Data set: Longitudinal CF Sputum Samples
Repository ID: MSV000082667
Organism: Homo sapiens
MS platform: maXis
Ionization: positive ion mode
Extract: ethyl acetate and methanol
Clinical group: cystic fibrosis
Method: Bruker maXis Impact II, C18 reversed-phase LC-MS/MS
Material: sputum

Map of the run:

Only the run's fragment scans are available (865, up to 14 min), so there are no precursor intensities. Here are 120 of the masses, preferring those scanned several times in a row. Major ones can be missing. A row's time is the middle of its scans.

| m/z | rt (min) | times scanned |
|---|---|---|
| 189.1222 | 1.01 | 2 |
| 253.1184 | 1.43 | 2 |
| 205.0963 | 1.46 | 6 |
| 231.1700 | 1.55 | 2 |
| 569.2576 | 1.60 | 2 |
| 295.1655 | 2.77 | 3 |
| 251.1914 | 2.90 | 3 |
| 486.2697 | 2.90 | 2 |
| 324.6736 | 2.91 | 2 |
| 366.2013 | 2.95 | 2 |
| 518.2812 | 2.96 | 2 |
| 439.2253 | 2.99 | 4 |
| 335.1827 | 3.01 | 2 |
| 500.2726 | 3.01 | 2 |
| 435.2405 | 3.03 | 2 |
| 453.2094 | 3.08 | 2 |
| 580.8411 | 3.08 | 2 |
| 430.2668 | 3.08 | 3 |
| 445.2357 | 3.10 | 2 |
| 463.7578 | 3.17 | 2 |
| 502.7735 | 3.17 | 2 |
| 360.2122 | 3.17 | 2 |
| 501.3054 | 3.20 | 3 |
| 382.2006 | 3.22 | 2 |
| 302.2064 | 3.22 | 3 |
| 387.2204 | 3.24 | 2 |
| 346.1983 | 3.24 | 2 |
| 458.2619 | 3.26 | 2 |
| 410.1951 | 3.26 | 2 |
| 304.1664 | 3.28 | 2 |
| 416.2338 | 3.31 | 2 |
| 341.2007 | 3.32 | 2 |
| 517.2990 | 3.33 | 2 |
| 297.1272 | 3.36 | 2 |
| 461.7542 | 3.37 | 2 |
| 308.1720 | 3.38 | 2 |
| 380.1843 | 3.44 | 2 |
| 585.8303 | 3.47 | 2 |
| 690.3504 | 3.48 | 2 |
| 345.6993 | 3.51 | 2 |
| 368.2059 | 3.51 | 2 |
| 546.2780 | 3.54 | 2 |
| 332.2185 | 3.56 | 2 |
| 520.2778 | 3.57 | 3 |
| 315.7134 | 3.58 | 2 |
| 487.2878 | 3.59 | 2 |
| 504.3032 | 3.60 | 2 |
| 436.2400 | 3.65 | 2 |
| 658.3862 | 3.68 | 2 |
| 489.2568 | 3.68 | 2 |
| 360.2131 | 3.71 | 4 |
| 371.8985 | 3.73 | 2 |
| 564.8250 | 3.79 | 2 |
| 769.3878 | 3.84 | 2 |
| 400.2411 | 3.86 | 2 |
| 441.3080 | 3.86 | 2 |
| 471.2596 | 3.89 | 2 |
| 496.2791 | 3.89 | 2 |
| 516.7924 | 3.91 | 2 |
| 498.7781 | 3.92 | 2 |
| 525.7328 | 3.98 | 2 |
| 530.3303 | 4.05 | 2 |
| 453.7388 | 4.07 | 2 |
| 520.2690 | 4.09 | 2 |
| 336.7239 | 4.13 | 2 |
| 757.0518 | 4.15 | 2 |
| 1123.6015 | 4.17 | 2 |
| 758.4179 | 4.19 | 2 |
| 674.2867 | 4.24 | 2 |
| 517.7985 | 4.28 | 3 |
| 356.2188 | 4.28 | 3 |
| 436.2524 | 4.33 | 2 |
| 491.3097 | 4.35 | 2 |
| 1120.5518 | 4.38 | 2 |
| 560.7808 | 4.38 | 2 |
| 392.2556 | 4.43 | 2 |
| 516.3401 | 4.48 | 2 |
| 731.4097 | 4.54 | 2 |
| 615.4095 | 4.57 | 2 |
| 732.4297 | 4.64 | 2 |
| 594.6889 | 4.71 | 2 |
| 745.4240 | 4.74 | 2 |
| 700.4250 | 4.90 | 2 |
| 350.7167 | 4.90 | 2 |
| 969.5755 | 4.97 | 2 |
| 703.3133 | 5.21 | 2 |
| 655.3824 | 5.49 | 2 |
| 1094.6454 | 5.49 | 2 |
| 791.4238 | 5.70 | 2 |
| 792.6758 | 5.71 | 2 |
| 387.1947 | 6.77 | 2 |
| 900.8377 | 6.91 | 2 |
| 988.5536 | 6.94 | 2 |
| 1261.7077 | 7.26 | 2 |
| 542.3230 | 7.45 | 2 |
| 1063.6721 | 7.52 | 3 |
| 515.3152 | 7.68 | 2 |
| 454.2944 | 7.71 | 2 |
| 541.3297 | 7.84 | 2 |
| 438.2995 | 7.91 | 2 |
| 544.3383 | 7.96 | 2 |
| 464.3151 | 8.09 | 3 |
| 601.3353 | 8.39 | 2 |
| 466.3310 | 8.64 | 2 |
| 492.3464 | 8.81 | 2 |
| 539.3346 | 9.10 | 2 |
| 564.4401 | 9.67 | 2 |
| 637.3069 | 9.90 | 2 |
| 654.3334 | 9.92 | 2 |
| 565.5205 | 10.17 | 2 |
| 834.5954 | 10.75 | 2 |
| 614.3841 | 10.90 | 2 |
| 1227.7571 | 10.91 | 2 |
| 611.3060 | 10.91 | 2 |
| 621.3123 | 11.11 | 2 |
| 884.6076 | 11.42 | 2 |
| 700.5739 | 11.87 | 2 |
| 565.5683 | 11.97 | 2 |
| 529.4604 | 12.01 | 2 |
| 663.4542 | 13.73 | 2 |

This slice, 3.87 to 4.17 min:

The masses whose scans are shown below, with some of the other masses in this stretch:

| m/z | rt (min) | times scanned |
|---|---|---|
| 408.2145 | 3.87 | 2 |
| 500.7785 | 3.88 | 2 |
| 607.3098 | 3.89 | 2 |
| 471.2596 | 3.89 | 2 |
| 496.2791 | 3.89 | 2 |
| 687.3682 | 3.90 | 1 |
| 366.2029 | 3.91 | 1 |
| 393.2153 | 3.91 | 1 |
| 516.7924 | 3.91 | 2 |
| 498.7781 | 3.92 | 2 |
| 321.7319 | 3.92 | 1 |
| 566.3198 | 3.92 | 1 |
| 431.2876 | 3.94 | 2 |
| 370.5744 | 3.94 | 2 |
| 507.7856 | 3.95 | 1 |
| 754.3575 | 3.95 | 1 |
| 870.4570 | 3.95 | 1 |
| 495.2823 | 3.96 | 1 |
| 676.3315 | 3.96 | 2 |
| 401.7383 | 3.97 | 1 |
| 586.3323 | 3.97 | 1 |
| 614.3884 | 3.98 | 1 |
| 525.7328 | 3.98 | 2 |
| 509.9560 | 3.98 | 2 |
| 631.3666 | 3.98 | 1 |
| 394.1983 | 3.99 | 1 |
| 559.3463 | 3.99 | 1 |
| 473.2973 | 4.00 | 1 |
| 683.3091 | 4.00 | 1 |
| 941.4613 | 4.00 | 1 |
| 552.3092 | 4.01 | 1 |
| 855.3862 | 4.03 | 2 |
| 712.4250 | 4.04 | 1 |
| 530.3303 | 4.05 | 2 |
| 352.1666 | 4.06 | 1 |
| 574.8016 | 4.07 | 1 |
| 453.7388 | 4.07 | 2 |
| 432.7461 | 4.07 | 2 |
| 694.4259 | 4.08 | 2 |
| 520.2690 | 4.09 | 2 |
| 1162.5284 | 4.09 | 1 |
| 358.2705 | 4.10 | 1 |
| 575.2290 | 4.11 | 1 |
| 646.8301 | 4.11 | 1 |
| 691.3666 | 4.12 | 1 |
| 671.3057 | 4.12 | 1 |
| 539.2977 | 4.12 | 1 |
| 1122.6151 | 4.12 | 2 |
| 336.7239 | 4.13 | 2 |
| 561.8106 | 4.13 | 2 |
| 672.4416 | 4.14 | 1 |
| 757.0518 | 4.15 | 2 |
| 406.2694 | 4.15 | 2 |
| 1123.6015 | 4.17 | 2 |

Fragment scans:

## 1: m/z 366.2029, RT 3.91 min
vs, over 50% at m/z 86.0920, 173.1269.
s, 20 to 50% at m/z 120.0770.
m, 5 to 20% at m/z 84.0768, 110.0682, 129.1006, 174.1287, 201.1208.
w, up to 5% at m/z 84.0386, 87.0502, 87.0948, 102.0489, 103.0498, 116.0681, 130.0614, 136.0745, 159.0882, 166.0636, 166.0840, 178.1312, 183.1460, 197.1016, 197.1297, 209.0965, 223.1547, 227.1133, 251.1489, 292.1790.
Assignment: The ion is C18H28N3O5+. A better scan would help confirm this.

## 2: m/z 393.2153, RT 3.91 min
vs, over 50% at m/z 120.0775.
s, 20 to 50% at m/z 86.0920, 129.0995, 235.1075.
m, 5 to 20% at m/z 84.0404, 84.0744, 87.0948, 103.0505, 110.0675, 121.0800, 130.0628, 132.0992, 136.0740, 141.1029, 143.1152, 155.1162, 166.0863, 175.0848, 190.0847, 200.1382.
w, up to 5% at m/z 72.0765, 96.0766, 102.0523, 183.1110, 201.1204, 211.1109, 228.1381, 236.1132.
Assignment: Tentative composition C19H29N4O5+. This spectrum alone may not be enough to confirm it. (p = 0.55).
Peak assignments:
- m/z 103.0505 C3H7N2O2+
- m/z 141.1029 C7H13N2O+
- m/z 166.0863 C9H12NO2+
- m/z 200.1382 C9H18N3O2+ (C10H11NO3 lost)
- m/z 211.1109 C15H15O+ (C4H14N4O4 lost)
- m/z 235.1075 C12H15N2O3+ (C7H14N2O2 lost)

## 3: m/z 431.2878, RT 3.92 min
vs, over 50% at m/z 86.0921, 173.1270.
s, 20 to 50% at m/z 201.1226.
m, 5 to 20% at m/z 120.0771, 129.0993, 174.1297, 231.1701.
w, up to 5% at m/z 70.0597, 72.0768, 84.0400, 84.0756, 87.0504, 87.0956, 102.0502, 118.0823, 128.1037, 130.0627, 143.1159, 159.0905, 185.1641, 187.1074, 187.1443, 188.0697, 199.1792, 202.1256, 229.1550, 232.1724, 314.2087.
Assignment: The ion is C20H39N4O6+. A better scan would help confirm this.

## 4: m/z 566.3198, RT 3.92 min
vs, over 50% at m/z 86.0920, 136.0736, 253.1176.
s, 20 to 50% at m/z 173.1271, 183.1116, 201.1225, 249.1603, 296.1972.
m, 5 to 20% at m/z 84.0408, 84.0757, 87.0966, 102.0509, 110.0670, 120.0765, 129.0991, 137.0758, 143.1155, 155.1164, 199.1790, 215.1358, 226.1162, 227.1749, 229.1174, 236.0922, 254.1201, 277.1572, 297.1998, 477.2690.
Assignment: C27H44N5O8+; most likely C27H43N5O8 as [M+H]+. No structure assigned. (p = 0.93).
Ranked candidates for C27H43N5O8 [M+H]+:
- CC(C)CC(N)C(=O)NC(CO)C(=O)NC(CC(C)C)C(=O)NC(Cc1ccc(O)cc1)C(=O)NC(C)C(=O)O (8%)
- CC(C)CC(NC(=O)C(N)CO)C(=O)NC(CC(C)C)C(=O)NC(Cc1ccc(O)cc1)C(=O)NC(C)C(=O)O (in silico) (4%)
- something else (88%)
Peak assignments:
- m/z 183.1116 C9H15N2O2+
- m/z 227.1749 C12H23N2O2+
- m/z 229.1174 C10H17N2O4+
- m/z 249.1603 C14H21N2O2+
- m/z 253.1176 C12H17N2O4+
- m/z 277.1572 C20H21O+
- m/z 296.1972 C15H26N3O3+
- m/z 477.2690 C24H37N4O6+ (C3H7NO2 lost)

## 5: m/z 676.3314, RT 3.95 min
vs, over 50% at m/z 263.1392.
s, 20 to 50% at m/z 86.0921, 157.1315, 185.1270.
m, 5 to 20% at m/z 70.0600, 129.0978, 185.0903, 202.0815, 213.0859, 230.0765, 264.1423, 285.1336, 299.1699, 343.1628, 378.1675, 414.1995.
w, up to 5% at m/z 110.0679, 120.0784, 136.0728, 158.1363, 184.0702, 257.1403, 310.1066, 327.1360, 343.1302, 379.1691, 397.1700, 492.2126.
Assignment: C31H46N7O10+; most likely C31H45N7O10 as [M+H]+. No structure assigned. (p = 0.95). Likely class: Peptidomimetics.
Peak assignments:
- m/z 202.0815 C7H12N3O4+
- m/z 213.0859 C9H13N2O4+
- m/z 230.0765 C8H12N3O5+
- m/z 263.1392 C14H19N2O3+
- m/z 397.1700 C17H25N4O7+

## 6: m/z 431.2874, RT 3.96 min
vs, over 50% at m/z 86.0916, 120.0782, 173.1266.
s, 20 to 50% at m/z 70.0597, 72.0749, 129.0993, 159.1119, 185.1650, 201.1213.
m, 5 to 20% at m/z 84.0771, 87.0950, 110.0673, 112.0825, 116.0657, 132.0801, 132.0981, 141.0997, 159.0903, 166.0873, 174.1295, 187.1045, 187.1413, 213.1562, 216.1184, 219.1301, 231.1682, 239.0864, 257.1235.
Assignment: The ion is C20H39N4O6+. A better scan would help confirm this. Much of the strong signal is not assigned to this ion.

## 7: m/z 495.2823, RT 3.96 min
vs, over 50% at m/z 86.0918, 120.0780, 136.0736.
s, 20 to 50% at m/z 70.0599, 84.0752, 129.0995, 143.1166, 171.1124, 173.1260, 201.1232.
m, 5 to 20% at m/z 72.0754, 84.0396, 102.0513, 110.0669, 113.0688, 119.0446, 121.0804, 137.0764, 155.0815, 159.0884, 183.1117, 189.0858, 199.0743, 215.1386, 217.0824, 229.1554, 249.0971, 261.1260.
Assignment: Tentative composition C22H40N4NaO7+. This ion alone may not settle the call. (p = 0.65).
Peak assignments:
- m/z 113.0688 C3H10N2NaO+
- m/z 119.0446 C3H7N2O3+
- m/z 143.1166 C7H15N2O+
- m/z 155.0815 C7H11N2O2+
- m/z 159.0884 C8H12N2Na+
- m/z 171.1124 C8H15N2O2+
- m/z 183.1117 C9H15N2O2+
- m/z 189.0858 C7H13N2O4+
- m/z 199.0743 C13H11O2+
- m/z 215.1386 C10H19N2O3+
- m/z 261.1260 C19H17O+

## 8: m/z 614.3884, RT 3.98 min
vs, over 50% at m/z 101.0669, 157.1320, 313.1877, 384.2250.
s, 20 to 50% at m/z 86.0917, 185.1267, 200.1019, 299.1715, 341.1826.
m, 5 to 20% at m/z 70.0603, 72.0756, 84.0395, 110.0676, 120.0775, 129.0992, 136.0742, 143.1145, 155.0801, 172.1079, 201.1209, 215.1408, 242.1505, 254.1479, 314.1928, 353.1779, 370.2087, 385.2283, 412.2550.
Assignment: [M+H]+ of C28H51N7O8; a weak lead is CCC(C)C(NC(=O)C(NC(=O)C(C)NC(=O)C(C)N)C(C)C)C(=O)NC(CCC(N)=O)C(=O)NC(CC(C)C)C(=O)O or something close to it. (p = 0.51).
Peak assignments:
- m/z 172.1079 C7H14N3O2+
- m/z 200.1019 C8H14N3O3+
- m/z 299.1715 C13H23N4O4+
- m/z 353.1779 C11H25N6O7+
- m/z 370.2087 C16H28N5O5+
- m/z 412.2550 C19H34N5O5+

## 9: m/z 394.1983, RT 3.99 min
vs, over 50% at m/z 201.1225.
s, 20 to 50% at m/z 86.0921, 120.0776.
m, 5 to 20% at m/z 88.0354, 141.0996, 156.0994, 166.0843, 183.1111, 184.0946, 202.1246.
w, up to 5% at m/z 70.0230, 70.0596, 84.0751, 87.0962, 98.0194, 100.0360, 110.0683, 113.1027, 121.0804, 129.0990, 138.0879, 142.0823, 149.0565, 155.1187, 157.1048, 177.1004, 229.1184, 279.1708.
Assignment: C19H28N3O6+; most likely C19H27N3O6 as [M+H]+. No structure assigned. A better scan would help confirm this. (p = 0.76).
Ranked candidates for C19H27N3O6 [M+H]+:
- Asp-Leu-Phe, CC(C)CC(NC(=O)C(N)CC(=O)O)C(=O)NC(Cc1ccccc1)C(=O)O (15%)
- Leu-Asp-Phe, CC(C)CC(N)C(=O)NC(CC(=O)O)C(=O)NC(Cc1ccccc1)C(=O)O (7%)
- Asp-Ile-Phe, CCC(C)C(NC(=O)C(N)CC(=O)O)C(=O)NC(Cc1ccccc1)C(=O)O (5%)
- Glu-Phe-Val, CC(C)C(NC(=O)C(Cc1ccccc1)NC(=O)C(N)CCC(=O)O)C(=O)O (4%)
- Glu-Val-Phe, CC(C)C(NC(=O)C(N)CCC(=O)O)C(=O)NC(Cc1ccccc1)C(=O)O (4%)
- something else (65%)

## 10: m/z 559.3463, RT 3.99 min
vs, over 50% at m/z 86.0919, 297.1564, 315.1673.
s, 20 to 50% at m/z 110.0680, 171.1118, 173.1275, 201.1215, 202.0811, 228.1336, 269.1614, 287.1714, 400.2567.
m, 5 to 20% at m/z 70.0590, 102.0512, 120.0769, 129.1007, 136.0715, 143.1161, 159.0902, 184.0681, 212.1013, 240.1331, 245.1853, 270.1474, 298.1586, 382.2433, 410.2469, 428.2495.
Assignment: C25H47N6O8+; most likely C25H46N6O8 as [M+H]+. No structure assigned. (p = 0.94).
Peak assignments:
- m/z 171.1118 C8H15N2O2+
- m/z 173.1275 C8H17N2O2+
- m/z 202.0811 C7H12N3O4+
- m/z 228.1336 C10H18N3O3+
- m/z 240.1331 C11H18N3O3+
- m/z 245.1853 C12H25N2O3+
- m/z 270.1474 C17H20NO2+
- m/z 287.1714 C12H23N4O4+
- m/z 428.2495 C19H34N5O6+ (C6H13NO2 lost)

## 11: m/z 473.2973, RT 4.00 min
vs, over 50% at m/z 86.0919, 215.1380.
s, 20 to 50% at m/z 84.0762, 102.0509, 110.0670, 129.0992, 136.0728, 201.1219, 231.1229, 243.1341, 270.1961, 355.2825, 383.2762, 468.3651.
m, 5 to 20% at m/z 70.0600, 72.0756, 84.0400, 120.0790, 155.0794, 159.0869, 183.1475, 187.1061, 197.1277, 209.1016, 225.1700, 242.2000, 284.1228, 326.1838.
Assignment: The ion is C22H41N4O7+. A better scan would help confirm this.

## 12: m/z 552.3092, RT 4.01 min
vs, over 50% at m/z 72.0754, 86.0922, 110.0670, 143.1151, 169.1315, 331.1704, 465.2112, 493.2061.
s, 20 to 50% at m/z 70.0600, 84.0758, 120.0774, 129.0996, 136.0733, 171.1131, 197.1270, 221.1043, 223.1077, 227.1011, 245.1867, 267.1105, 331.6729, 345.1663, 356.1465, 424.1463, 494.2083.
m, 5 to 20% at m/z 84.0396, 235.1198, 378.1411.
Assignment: Not annotated.

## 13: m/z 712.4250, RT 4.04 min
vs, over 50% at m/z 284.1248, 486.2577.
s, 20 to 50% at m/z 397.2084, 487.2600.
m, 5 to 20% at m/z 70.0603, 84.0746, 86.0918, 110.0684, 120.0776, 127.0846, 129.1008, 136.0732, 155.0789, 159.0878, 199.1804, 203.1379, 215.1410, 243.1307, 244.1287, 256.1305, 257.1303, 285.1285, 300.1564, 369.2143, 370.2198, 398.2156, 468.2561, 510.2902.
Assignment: C33H58N7O10+; most likely C33H57N7O10 as [M+H]+. No structure assigned. (p = 0.90).
Peak assignments:
- m/z 155.0789 C5H9N5O+•
- m/z 159.0878 C5H11N4O2+
- m/z 199.1804 C11H23N2O+
- m/z 203.1379 C9H19N2O3+
- m/z 243.1307 C6H19N4O6+
- m/z 256.1305 C12H14N7+
- m/z 257.1303 C20H17+
- m/z 397.2084 C18H29N4O6+
- m/z 486.2577 C21H36N5O8+

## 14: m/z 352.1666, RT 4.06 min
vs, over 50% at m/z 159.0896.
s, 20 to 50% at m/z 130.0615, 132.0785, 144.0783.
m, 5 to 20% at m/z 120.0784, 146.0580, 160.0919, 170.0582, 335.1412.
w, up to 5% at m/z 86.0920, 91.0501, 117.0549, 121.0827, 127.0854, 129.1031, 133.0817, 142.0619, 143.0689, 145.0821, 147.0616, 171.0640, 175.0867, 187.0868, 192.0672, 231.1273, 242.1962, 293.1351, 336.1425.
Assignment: Tentative composition C20H22N3O3+. This spectrum alone may not be enough to confirm it. (p = 0.76).
Ranked candidates for C20H21N3O3 [M+H]+:
- Trp-Phe, NC(Cc1c[nH]c2ccccc12)C(=O)NC(Cc1ccccc1)C(=O)O (56%)
- something else (44%)
Peak assignments:
- m/z 130.0615 C4H8N3O2+

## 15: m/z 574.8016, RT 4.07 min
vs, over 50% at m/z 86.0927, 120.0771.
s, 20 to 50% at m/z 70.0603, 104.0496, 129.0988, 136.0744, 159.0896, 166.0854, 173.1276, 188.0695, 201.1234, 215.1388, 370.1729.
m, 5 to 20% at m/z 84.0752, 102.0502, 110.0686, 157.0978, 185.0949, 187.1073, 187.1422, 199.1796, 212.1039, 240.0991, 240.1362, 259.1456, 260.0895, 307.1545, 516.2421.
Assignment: Fragments with one fitting formula: 104.0496 C7H6N+.

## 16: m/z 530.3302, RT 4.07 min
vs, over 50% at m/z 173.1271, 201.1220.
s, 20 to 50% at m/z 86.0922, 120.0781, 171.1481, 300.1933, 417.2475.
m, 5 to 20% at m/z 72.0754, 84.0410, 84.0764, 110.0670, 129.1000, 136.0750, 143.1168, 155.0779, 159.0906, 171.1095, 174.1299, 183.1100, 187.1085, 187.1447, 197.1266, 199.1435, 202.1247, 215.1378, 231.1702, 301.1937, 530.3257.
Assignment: C23H44N7O7+; most likely C23H43N7O7 as [M+H]+. No structure assigned. A better scan would help confirm this. (p = 0.89).
Peak assignments:
- m/z 143.1168 C7H15N2O+
- m/z 159.0906 C10H11N2+
- m/z 171.1481 C9H19N2O+
- m/z 187.1447 C9H19N2O2+
- m/z 199.1435 C10H19N2O2+
- m/z 215.1378 C10H19N2O3+
- m/z 231.1702 C11H23N2O3+
- m/z 417.2475 C22H33N4O4+
- m/z 530.3257 precursor

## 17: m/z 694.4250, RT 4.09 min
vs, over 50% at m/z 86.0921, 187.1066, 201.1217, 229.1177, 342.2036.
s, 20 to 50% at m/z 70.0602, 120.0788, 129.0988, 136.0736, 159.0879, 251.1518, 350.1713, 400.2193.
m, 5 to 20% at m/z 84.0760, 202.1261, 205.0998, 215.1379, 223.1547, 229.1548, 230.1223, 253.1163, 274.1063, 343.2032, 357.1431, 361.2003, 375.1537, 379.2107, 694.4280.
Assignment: C32H56N9O8+; most likely C32H55N9O8 as [M+H]+. No structure assigned. A better scan would help confirm this. (p = 0.85).
Peak assignments:
- m/z 159.0879 C5H11N4O2+
- m/z 187.1066 C8H15N2O3+
- m/z 205.0998 C16H13+
- m/z 215.1379 C10H19N2O3+
- m/z 229.1177 C10H17N2O4+
- m/z 229.1548 C11H21N2O3+
- m/z 251.1518 C14H21NO3+•
- m/z 274.1063 C15H16NO4+
- m/z 694.4280 precursor

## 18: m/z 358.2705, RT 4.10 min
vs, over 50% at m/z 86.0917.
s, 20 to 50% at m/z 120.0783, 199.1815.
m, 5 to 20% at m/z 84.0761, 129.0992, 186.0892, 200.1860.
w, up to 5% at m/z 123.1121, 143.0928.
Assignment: Tentative composition C18H36N3O4+. This spectrum alone may not be enough to confirm it. Much of the strong signal is not assigned to this ion.

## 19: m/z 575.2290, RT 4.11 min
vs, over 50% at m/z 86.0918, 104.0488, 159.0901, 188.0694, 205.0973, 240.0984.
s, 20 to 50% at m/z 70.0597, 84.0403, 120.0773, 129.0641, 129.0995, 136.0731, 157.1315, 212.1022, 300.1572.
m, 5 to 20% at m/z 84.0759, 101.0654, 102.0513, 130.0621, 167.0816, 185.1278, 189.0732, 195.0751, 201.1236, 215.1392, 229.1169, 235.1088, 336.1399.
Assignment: C26H35N6O7S+; most likely C26H34N6O7S as [M+H]+. No structure assigned. (p = 0.86).
Ranked candidates for C26H34N6O7S [M+H]+:
- CSCCC(NC(=O)C(CCC(N)=O)NC(=O)C1CCC(=O)N1)C(=O)NC(Cc1c[nH]c2ccccc12)C(=O)O (in silico) (16%)
- something else (84%)
Peak assignments:
- m/z 104.0488 C7H6N+
- m/z 167.0816 C8H11N2O2+
- m/z 185.1278 C9H17N2O2+
- m/z 188.0694 C11H10NO2+
- m/z 195.0751 C9H11N2O3+
- m/z 205.0973 C11H13N2O2+
- m/z 212.1022 C9H14N3O3+
- m/z 215.1392 C10H19N2O3+
- m/z 229.1169 C10H17N2O4+
- m/z 240.0984 C10H14N3O4+
- m/z 336.1399 C21H22NOS+

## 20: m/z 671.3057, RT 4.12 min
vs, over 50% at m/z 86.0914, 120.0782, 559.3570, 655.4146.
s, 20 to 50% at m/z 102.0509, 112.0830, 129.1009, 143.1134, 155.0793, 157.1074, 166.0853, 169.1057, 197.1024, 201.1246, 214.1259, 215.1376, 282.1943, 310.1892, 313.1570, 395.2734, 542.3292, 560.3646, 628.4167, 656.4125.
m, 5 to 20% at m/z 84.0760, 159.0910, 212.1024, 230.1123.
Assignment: Fragments with one fitting formula: 159.0910 C10H11N2+, 157.1074 C6H13N4O+. Often a marker: 159.0910 (tryptophan immonium); isomers are possible.

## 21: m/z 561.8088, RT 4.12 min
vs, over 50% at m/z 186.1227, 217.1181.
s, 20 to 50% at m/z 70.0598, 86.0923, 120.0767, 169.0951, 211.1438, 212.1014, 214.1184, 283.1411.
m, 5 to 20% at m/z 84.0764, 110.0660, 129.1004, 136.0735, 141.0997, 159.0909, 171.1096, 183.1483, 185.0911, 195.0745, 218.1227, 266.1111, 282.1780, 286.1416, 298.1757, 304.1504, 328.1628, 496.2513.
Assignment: Fragments with one fitting formula: 159.0909 C10H11N2+.

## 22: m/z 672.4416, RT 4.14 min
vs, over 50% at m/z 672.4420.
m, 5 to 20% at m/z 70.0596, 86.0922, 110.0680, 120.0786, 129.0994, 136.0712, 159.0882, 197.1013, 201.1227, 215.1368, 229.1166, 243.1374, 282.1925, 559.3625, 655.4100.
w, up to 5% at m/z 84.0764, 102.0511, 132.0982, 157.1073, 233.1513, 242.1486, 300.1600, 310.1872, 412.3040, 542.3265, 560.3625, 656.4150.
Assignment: Precursor loses NH3 to 655.4100. Fragments with one fitting formula: 157.1073 C6H13N4O+.

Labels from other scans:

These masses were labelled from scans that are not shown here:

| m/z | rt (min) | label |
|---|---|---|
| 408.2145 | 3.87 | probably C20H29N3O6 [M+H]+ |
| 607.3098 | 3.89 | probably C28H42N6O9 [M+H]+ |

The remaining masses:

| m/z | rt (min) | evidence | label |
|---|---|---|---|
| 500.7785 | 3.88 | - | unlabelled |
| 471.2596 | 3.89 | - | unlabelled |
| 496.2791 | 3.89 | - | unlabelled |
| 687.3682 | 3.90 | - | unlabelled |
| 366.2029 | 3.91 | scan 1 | probably C18H28N3O5+ |
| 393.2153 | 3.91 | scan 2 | tentatively C19H29N4O5+ |
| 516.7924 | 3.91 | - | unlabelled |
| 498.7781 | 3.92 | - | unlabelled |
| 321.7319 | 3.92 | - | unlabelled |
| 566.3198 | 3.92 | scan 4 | probably C27H43N5O8 [M+H]+ |
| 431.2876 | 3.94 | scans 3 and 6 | probably C20H39N4O6+ |
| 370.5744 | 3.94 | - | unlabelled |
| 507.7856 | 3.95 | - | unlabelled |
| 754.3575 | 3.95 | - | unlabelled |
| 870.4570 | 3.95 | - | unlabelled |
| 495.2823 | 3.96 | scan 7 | tentatively C22H40N4NaO7+ |
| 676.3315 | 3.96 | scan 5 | probably C31H45N7O10 [M+H]+ |
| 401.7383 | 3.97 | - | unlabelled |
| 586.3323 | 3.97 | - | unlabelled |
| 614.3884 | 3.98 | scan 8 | tentatively CCC(C)C(NC(=O)C(NC(=O)C(C)NC(=O)C(C)N)C(C)C)C(=O)NC(CCC(N)=O)C(=O)NC(CC(C)C)C(=O)O or an isomer, C28H51N7O8 [M+H]+ |
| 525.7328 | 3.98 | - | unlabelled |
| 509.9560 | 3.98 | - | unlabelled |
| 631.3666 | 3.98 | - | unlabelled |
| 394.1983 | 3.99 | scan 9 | probably C19H27N3O6 [M+H]+ |
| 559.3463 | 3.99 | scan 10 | probably C25H46N6O8 [M+H]+ |
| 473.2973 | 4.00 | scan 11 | probably C22H41N4O7+ |
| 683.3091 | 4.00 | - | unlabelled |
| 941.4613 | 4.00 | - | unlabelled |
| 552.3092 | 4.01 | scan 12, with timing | probably [M+Na]+ of the molecule that gives 530.3303 (C23H43N7O7) |
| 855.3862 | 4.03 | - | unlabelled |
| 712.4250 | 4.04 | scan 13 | probably C33H57N7O10 [M+H]+ |
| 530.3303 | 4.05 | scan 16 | probably C23H43N7O7 [M+H]+ |
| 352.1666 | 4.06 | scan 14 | tentatively C20H22N3O3+ |
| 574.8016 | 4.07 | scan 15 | unlabelled |
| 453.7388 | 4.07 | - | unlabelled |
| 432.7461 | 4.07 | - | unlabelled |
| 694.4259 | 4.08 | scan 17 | probably C32H55N9O8 [M+H]+ |
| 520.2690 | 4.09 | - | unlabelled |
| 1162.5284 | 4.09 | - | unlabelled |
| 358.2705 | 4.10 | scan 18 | tentatively C18H36N3O4+ (the spectrum may be mixed) |
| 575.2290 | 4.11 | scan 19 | probably C26H34N6O7S [M+H]+ |
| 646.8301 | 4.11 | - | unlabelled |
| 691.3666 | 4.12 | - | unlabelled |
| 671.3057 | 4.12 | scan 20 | unlabelled |
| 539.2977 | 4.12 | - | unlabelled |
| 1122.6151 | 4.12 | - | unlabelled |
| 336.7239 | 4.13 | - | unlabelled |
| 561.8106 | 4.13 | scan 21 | unlabelled |
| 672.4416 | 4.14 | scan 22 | unlabelled |
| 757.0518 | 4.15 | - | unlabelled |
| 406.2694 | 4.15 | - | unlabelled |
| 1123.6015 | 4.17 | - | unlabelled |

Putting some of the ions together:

- At 4.05 min, 2 masses probably come from one molecule, C23H43N7O7: 530.3303 [M+H]+ and 552.3092 [M+Na]+.